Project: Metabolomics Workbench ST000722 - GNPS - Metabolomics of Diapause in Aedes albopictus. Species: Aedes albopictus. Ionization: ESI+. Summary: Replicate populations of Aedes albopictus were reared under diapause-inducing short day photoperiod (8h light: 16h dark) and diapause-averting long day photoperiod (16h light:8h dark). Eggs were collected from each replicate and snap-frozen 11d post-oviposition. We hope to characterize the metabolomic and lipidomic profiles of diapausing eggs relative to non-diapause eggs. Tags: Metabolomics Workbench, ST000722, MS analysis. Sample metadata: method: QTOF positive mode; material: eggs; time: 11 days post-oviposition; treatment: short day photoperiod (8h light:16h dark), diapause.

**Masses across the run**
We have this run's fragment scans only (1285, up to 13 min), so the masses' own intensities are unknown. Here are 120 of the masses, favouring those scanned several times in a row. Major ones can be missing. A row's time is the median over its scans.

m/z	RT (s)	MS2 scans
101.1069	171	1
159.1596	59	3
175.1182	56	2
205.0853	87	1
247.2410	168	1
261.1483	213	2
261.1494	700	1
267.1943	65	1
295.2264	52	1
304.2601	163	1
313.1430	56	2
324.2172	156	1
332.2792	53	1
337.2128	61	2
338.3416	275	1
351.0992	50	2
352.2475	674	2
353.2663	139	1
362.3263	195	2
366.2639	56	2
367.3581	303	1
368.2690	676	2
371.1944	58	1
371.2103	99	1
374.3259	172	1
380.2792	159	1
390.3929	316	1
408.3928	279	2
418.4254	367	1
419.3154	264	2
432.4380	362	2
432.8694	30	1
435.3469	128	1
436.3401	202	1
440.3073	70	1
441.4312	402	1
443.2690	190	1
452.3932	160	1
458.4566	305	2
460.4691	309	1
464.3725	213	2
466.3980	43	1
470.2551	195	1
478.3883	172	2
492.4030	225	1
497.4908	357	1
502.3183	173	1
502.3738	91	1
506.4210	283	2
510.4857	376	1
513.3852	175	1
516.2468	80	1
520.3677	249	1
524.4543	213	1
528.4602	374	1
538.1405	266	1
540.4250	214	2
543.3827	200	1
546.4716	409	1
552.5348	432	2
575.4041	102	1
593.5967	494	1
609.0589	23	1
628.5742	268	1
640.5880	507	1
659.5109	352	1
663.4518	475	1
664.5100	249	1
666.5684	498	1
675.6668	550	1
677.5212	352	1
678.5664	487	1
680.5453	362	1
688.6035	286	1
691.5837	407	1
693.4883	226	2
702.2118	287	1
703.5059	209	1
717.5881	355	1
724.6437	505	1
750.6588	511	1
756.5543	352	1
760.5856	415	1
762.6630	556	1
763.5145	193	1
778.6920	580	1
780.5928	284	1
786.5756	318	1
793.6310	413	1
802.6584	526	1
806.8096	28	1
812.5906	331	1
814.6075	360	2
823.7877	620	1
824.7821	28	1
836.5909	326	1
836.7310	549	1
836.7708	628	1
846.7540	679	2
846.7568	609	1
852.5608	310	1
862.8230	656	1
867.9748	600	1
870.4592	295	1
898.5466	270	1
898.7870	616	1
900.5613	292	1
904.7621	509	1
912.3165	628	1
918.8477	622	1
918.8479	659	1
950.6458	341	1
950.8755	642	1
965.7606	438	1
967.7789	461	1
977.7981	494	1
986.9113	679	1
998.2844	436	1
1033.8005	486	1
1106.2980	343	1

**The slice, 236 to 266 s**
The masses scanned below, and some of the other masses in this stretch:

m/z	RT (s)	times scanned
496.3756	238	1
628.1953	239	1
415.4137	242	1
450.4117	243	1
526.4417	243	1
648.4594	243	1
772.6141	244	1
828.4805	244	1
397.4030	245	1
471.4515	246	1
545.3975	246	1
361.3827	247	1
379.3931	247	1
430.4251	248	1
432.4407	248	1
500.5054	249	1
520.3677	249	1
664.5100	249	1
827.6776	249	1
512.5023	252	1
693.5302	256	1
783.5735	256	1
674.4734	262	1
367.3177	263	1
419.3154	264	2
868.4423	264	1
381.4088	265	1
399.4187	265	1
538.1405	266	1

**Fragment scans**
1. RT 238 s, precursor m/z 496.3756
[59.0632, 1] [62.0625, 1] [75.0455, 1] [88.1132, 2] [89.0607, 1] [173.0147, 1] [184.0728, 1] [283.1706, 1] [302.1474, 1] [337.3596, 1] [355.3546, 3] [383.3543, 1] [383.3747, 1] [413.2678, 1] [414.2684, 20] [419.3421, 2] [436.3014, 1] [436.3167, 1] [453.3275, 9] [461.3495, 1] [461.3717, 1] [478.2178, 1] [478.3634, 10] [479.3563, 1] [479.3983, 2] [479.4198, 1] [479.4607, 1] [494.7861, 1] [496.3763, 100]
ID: Ion formula C25H55NO6P+; adduct and structure open. A better scan would help confirm this.

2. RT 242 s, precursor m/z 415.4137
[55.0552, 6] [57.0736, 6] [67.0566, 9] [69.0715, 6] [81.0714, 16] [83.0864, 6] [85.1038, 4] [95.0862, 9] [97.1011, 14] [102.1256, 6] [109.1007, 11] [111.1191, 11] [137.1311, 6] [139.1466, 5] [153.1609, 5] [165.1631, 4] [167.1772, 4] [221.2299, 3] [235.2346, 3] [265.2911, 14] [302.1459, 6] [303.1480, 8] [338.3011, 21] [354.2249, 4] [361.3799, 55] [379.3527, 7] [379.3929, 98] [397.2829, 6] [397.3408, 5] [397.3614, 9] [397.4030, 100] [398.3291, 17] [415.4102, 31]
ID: Best ion formula, uncertain: C26H55O3+. Another ion of the same compound would help confirm this.
Fragment ions: 83.0864 C6H11+; 95.0862 C7H11+; 97.1011 C7H13+; 109.1007 C8H13+; 379.3929 C26H51O+ (loss of 2 H2O); 397.4030 C26H53O2+ (loss of H2O); 415.4102 C26H55O3+ (precursor)

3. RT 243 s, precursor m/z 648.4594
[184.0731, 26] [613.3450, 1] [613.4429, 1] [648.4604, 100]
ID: Likely formula C34H66NO8P ([M+H]+, ion C34H67NO8P+). Likely class: Glycerophospholipids.
Fragment ions: 184.0731 C5H15NO4P+; 648.4604 C34H67NO8P+ (precursor)

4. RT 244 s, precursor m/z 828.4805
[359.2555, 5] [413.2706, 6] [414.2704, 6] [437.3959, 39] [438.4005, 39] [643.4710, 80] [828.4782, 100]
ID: [M+H]+ of PS 40:10, C46H70NO10P (rule-based lipid annotation). Only the total of carbons and double bonds is known.
Fragment ions: 359.2555 C23H35O3+; 437.3959 C28H53O3+; 828.4782 C46H71NO10P+ (precursor)

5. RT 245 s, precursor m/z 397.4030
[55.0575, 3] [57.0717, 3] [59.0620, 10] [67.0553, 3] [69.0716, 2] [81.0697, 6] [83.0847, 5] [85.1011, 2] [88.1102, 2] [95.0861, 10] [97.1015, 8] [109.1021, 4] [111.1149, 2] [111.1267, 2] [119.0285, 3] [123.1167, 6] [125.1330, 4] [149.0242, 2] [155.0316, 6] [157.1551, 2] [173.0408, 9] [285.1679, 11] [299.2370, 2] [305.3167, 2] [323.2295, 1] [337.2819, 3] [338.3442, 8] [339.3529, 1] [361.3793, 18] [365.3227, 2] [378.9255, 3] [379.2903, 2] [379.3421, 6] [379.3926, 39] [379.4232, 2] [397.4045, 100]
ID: Likely formula C26H52O2 ([M+H]+, ion C26H53O2+). Likely class: Fatty Acyls.
Fragment ions: 81.0697 C6H9+; 83.0847 C6H11+; 85.1011 C6H13+; 95.0861 C7H11+; 97.1015 C7H13+; 123.1167 C9H15+; 125.1330 C9H17+; 379.3926 C26H51O+ (loss of H2O); 397.4045 C26H53O2+ (precursor)
Ranked candidates for C26H52O2 [M+H]+: hexacosanoate, CCCCCCCCCCCCCCCCCCCCCCCCCC(=O)O (16%); 26-hydroxyhexacosan-6-one, CCCCCC(=O)CCCCCCCCCCCCCCCCCCCCO (6%); 26-hydroxy-2-hexacosanone, CC(=O)CCCCCCCCCCCCCCCCCCCCCCCCO (6%); something else (72%)

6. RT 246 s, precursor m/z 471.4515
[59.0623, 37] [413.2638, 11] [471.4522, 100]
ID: Ion formula C28H59N2O3+; adduct and structure open. Another ion of the same compound would help confirm this.

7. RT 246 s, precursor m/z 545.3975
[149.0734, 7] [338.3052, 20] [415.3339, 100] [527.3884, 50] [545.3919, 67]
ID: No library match. Formula candidates: C29H57N2O5S+ 0.66. Top candidate: [M+H]+ of C29H56N2O5S. Assuming C29H57N2O5S+: peaks explained: 527.3884 C29H55N2O4S+, 415.3339 C23H47N2O2S+, 338.3052 C21H40NO2+, 149.0734 C5H13N2OS+.

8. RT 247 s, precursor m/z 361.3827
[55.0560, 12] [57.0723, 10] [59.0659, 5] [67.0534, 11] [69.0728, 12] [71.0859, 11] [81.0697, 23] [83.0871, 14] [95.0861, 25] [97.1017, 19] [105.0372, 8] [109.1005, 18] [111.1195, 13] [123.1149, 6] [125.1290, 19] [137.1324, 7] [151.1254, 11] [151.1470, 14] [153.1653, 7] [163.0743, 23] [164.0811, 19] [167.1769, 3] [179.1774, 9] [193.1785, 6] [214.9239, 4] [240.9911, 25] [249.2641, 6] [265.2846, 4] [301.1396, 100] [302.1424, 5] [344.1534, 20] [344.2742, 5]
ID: Comes out with scan 5, and together they fit one molecule, C26H52O2, as [M+H]+ there and [M+H-2H2O]+ here. Going by this scan only: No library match. No confident formula. Small ions: 151.1470 C11H19+, 137.1324 C10H17+, 109.1005 C8H13+, 97.1017 C7H13+, 95.0861 C7H11+, 81.0697 C6H9+, 71.0859 C5H11+, 67.0534 C5H7+.

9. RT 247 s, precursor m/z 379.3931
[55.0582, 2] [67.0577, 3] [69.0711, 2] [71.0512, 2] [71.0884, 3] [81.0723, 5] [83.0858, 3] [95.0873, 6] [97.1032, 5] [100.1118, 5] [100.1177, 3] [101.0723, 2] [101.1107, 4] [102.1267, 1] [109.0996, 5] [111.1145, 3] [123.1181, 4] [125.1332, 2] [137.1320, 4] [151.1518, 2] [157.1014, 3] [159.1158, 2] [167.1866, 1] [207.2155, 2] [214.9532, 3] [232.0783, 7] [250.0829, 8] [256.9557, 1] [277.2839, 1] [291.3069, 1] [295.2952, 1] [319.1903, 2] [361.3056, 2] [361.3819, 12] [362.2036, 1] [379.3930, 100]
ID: Elutes with scan 5, and together they fit one molecule, C26H52O2, as [M+H]+ there and [M+H-H2O]+ here. The ion is then C26H51O+.

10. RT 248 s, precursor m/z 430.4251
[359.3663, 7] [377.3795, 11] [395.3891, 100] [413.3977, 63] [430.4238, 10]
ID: Ion formula C26H56NO3+; adduct and structure open. Likely class: Fatty Acyls.
Fragment ions: 359.3663 C26H47+; 377.3795 C26H49O+ (loss of 2 H2O + NH3); 395.3891 C26H51O2+ (loss of H2O + NH3); 413.3977 C26H53O3+ (loss of NH3); 430.4238 C26H56NO3+ (precursor)

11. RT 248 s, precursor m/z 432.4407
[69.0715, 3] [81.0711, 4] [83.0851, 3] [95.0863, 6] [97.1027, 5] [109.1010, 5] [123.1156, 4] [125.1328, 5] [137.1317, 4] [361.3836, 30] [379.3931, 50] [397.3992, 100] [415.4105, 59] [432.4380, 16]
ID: Best ion formula, uncertain: C26H58NO3+. Another ion of the same compound would help confirm this.

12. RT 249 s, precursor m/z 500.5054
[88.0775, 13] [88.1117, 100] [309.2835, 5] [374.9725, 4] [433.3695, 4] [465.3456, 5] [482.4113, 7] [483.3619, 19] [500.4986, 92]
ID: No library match. Formula candidates: C31H66NO3+ 0.13. Small ions: 88.1117 C5H14N+.

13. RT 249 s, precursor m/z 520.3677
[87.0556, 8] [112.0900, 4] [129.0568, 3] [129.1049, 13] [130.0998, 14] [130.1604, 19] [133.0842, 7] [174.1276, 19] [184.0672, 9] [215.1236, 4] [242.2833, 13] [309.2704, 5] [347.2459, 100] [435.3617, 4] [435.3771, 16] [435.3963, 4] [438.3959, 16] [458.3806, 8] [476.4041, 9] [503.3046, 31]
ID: Ion formula C36H46N3+; adduct and structure open. A better scan would help confirm this.
Fragment ions: 174.1276 C12H16N+; 242.2833 C16H36N+; 347.2459 C24H31N2+

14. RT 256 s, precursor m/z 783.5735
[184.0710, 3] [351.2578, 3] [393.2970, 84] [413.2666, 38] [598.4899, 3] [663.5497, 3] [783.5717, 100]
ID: Likely formula C46H80O8 ([M+Na]+, ion C46H80NaO8+).

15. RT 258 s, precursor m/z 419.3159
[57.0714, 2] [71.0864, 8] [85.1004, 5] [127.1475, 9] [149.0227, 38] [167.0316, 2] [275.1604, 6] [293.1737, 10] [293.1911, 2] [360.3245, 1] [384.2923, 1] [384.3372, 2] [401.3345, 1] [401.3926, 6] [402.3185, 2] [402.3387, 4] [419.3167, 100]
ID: Best ion formula, uncertain: C26H43O4+. The call may need more than this one scan.
Fragment ions: 71.0864 C5H11+; 85.1004 C6H13+; 127.1475 C9H19+; 149.0227 C8H5O3+; 293.1737 C17H25O4+; 419.3167 C26H43O4+ (precursor)
Ranked candidates for C26H42O4 [M+H]+: Diisononyl phthalate, CC(C)CCCCCCOC(=O)c1ccccc1C(=O)OCCCCCCC(C)C (21%); Bis(3,5,5-trimethylhexyl) phthalate, CC(CCOC(=O)c1ccccc1C(=O)OCCC(C)CC(C)(C)C)CC(C)(C)C (5%); something else (74%)

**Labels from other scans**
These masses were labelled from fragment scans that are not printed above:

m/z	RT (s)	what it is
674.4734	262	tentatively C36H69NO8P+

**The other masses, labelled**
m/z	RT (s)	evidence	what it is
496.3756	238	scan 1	probably C25H55NO6P+
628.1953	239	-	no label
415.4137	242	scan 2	tentatively C26H55O3+
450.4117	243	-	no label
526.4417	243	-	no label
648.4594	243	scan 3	probably C34H66NO8P [M+H]+
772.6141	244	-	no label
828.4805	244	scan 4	PS 40:10, C46H70NO10P [M+H]+
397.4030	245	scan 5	probably C26H52O2 [M+H]+
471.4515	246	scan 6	probably C28H59N2O3+
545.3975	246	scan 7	no label
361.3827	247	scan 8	no label
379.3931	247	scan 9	tentatively C26H51O+
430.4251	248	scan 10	C26H56NO3+
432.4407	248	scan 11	tentatively C26H58NO3+
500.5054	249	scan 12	no label
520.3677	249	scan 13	probably C36H46N3+
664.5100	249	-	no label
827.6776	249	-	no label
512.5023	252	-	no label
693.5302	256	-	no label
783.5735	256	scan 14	probably C46H80O8 [M+Na]+
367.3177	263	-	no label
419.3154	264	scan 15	tentatively C26H43O4+
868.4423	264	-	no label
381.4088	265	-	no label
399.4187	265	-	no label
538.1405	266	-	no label